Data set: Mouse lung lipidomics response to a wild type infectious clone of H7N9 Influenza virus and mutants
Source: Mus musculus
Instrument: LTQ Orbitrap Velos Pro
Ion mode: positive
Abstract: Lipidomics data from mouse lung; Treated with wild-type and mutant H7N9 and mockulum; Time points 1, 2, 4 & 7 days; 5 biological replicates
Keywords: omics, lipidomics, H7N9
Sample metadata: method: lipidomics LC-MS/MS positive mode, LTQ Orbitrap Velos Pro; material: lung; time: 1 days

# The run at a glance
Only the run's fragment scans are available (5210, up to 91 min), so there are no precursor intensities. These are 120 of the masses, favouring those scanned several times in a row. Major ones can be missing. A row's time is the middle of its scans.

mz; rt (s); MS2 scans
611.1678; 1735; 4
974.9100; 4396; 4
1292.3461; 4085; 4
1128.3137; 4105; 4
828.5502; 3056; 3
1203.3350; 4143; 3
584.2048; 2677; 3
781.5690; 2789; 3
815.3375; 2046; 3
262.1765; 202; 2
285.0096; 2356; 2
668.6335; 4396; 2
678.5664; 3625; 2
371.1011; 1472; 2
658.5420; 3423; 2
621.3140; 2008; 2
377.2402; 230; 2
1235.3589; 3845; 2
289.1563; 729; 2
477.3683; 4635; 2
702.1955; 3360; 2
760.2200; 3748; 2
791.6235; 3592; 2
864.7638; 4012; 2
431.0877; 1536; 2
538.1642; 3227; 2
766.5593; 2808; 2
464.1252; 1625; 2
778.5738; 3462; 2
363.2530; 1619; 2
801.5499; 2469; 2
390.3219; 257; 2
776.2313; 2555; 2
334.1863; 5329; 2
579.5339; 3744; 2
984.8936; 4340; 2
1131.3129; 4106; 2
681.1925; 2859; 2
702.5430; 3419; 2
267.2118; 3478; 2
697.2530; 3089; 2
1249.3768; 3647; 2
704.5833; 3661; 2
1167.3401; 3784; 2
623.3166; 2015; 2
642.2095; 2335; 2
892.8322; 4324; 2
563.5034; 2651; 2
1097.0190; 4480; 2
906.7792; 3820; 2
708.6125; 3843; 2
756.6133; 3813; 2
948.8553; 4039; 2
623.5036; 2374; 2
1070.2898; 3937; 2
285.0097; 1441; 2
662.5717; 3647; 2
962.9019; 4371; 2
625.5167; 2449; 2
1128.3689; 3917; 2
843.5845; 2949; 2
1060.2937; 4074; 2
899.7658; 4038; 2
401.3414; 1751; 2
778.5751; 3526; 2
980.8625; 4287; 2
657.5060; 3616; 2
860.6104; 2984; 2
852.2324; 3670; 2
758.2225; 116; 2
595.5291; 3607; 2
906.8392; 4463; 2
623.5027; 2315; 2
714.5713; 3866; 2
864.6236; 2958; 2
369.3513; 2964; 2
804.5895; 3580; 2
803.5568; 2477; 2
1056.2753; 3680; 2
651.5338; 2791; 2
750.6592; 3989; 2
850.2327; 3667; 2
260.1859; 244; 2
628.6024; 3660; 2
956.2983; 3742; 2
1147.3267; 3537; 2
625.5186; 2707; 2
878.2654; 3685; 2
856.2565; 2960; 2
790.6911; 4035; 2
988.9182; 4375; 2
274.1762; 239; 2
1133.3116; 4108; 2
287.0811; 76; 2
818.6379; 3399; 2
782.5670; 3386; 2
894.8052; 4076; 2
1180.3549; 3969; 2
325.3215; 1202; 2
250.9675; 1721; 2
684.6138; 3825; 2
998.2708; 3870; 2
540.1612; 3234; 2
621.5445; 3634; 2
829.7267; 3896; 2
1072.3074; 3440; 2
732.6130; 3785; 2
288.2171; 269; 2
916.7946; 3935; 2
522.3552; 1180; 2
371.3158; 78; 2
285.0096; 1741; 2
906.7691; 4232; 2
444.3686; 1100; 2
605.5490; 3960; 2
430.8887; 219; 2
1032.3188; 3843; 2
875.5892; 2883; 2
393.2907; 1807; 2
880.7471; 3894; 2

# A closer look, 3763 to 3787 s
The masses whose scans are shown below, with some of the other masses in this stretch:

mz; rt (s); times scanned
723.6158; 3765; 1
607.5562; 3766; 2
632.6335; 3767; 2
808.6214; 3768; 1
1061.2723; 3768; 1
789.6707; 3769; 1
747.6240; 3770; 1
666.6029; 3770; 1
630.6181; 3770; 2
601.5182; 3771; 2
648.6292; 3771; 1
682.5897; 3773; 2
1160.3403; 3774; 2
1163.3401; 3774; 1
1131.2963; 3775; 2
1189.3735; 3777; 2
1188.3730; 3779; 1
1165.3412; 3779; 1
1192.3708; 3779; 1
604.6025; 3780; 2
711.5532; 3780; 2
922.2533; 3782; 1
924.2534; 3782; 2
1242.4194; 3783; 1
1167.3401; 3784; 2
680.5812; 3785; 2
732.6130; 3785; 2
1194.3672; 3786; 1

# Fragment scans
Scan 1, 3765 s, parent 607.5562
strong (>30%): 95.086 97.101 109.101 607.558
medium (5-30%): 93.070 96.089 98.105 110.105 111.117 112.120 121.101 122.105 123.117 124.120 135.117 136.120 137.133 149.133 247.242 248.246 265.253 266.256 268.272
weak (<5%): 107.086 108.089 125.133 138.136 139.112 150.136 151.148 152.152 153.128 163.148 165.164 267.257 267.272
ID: Small ions: 165.164 C12H21+, 151.148 C11H19+, 149.133 C11H17+, 137.133 C10H17+, 135.117 C10H15+, 125.133 C9H17+, 123.117 C9H15+, 121.101 C9H13+, 111.117 C8H15+, 109.101 C8H13+, 107.086 C8H11+, 97.101 C7H13+, 95.086 C7H11+, 93.070 C7H9+. Tentative formulas, best first: C41H71N2O+, score 0.09.

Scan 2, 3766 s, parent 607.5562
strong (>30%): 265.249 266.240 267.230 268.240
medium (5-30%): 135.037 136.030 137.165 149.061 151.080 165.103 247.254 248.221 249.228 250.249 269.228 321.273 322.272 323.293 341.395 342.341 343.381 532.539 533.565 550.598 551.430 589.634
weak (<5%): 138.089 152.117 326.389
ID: Ion formula probably C39H73O4+. The selected precursor is its M+2 isotope peak.

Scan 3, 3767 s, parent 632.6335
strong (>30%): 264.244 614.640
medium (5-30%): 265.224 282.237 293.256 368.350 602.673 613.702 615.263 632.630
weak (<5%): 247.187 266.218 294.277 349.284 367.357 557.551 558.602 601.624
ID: Composition C42H82NO2+; not identified further. This scan alone may not settle the call.

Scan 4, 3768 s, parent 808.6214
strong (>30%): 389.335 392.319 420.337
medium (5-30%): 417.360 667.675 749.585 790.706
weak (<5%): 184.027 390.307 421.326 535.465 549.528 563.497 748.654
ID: Ion formula probably C47H87NO7P+. This scan alone may not settle the call. Estimated probability 0.69.
Assigned peaks: 749.585 = C45H82O6P+ loss of C2H5NO

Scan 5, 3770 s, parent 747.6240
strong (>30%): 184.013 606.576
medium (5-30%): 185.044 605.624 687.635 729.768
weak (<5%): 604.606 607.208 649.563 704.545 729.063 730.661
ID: Ion formula probably C45H83N2O6+. Another ion of the same compound would help confirm this. Estimated probability 0.65.
Assigned peaks: 185.044 = C8H9O5+; 605.624 = C41H81O2+; 606.576 = C43H74O+•

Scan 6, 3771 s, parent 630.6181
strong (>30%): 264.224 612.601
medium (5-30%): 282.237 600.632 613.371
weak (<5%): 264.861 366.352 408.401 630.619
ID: Composition C42H80NO2+; not identified further. This scan alone may not settle the call.

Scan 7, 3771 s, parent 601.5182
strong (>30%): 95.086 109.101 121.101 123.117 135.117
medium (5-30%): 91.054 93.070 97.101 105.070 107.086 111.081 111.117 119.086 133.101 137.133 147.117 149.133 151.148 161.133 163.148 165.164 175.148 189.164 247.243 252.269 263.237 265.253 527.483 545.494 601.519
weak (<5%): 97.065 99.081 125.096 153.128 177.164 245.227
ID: C39H69O4+; most likely C39H70O5 as [M+H-H2O]+. No structure assigned. Estimated probability 0.84.
Assigned peaks: 91.054 = C7H7+; 93.070 = C7H9+; 95.086 = C7H11+; 97.065 = C6H9O+; 97.101 = C7H13+; 105.070 = C8H9+; 107.086 = C8H11+; 109.101 = C8H13+; 111.081 = C7H11O+; 111.117 = C8H15+; 119.086 = C9H11+; 121.101 = C9H13+; 123.117 = C9H15+; 133.101 = C10H13+; 135.117 = C10H15+; 137.133 = C10H17+; 147.117 = C11H15+; 149.133 = C11H17+; 151.148 = C11H19+; 153.128 = C10H17O+; 161.133 = C12H17+; 163.148 = C12H19+; 165.164 = C12H21+; 175.148 = C13H19+; 177.164 = C13H21+; 189.164 = C14H21+; 245.227 = C18H29+; 247.243 = C18H31+; 263.237 = C18H31O+; 265.253 = C18H33O+; 527.483 = C36H63O2+ loss of C3H6O2; 545.494 = C36H65O3+ loss of C3H4O; 601.519 = C39H69O4+ precursor

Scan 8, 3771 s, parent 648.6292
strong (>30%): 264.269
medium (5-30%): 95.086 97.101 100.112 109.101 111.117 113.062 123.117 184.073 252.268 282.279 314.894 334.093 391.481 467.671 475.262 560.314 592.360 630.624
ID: The fragments point to ceramide: Cer 18:1;O2/24:1, C42H81NO3, [M+H]+. Double-bond positions are not determined.
Assigned peaks: 95.086 = C7H11+; 97.101 = C7H13+; 100.112 = C6H14N+; 109.101 = C8H13+; 111.117 = C8H15+; 123.117 = C9H15+; 252.268 = C17H34N+; 264.269 = C18H34N+; 282.279 = C18H36NO+

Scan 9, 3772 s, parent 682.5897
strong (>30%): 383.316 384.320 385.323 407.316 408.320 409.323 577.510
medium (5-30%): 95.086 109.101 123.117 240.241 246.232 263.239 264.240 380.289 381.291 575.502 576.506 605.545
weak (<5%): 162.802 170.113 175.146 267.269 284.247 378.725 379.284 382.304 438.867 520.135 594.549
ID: Ion formula probably C41H78NO6+. The selected precursor is its M+2 isotope peak.

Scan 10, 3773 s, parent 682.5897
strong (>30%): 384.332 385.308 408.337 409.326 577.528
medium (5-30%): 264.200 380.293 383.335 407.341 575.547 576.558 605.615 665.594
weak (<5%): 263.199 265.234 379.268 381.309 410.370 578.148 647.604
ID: Ion formula probably C41H78NO6+. The selected precursor is its M+2 isotope peak.

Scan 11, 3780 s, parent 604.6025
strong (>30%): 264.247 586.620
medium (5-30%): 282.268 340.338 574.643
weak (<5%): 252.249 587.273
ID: Composition C40H78NO2+; not identified further. This scan alone may not settle the call. Some main peaks are unassigned, so the spectrum may be mixed.

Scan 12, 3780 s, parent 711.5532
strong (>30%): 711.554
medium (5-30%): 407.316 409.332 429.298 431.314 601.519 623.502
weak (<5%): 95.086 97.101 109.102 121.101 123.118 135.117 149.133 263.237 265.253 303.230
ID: Ion formula probably C43H76NaO6+.
Assigned peaks: 95.086 = C7H11+; 109.102 = C8H13+; 121.101 = C9H13+; 123.118 = C9H15+; 135.117 = C10H15+; 263.237 = C18H31O+; 265.253 = C18H33O+; 303.230 = C18H32NaO2+; 407.316 = C25H43O4+; 409.332 = C25H45O4+; 429.298 = C25H42NaO4+; 431.314 = C25H44NaO4+; 711.554 = C43H76NaO6+ precursor

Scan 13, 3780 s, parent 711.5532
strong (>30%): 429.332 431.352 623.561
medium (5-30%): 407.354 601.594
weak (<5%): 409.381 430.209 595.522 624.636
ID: Ion formula probably C43H76NaO6+.
Assigned peaks: 407.354 = C26H47O3+; 429.332 = C26H46NaO3+

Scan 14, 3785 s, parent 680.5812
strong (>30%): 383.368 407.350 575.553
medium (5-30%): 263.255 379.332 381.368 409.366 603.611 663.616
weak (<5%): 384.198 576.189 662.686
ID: Composition C41H78NO6+; not identified further. This scan alone may not settle the call.

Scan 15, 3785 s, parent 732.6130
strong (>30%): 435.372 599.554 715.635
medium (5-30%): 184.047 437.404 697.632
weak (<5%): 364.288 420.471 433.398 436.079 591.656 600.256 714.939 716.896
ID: Composition C45H82NO6+; not identified further. This scan alone may not settle the call. Some main peaks are unassigned, so the spectrum may be mixed.

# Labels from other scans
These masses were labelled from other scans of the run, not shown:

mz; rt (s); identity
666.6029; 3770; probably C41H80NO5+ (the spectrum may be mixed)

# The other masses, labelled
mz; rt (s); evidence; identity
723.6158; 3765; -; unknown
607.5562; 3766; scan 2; perhaps an isotope peak of C39H73O4+
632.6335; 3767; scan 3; probably C42H82NO2+
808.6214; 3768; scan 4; tentatively C47H87NO7P+
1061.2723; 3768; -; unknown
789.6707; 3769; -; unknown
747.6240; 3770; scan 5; tentatively C45H83N2O6+
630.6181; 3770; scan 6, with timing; probably [M+H-H2O]+ of the molecule that gives 648.6292 (Cer 18:1;O2/24:1)
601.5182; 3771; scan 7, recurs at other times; probably C39H70O5 [M+H-H2O]+ (perhaps background, or a peak's tail)
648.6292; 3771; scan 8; Cer 18:1;O2/24:1, C42H81NO3 [M+H]+
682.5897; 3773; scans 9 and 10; perhaps an isotope peak of C41H78NO6+
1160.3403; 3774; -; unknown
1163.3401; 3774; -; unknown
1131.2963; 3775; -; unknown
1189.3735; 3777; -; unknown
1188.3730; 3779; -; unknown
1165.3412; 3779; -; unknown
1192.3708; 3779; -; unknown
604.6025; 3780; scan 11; probably C40H78NO2+ (the spectrum may be mixed)
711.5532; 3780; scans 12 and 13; tentatively C43H76NaO6+
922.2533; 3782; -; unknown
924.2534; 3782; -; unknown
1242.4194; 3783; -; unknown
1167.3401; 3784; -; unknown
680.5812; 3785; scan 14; probably C41H78NO6+
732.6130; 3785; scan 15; probably C45H82NO6+ (the spectrum may be mixed)
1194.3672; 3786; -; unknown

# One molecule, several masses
- At 3771 s, 2 masses probably come from one molecule, Cer 18:1;O2/24:1 (C42H81NO3): 648.6292 [M+H]+ and 630.6181 [M+H-H2O]+.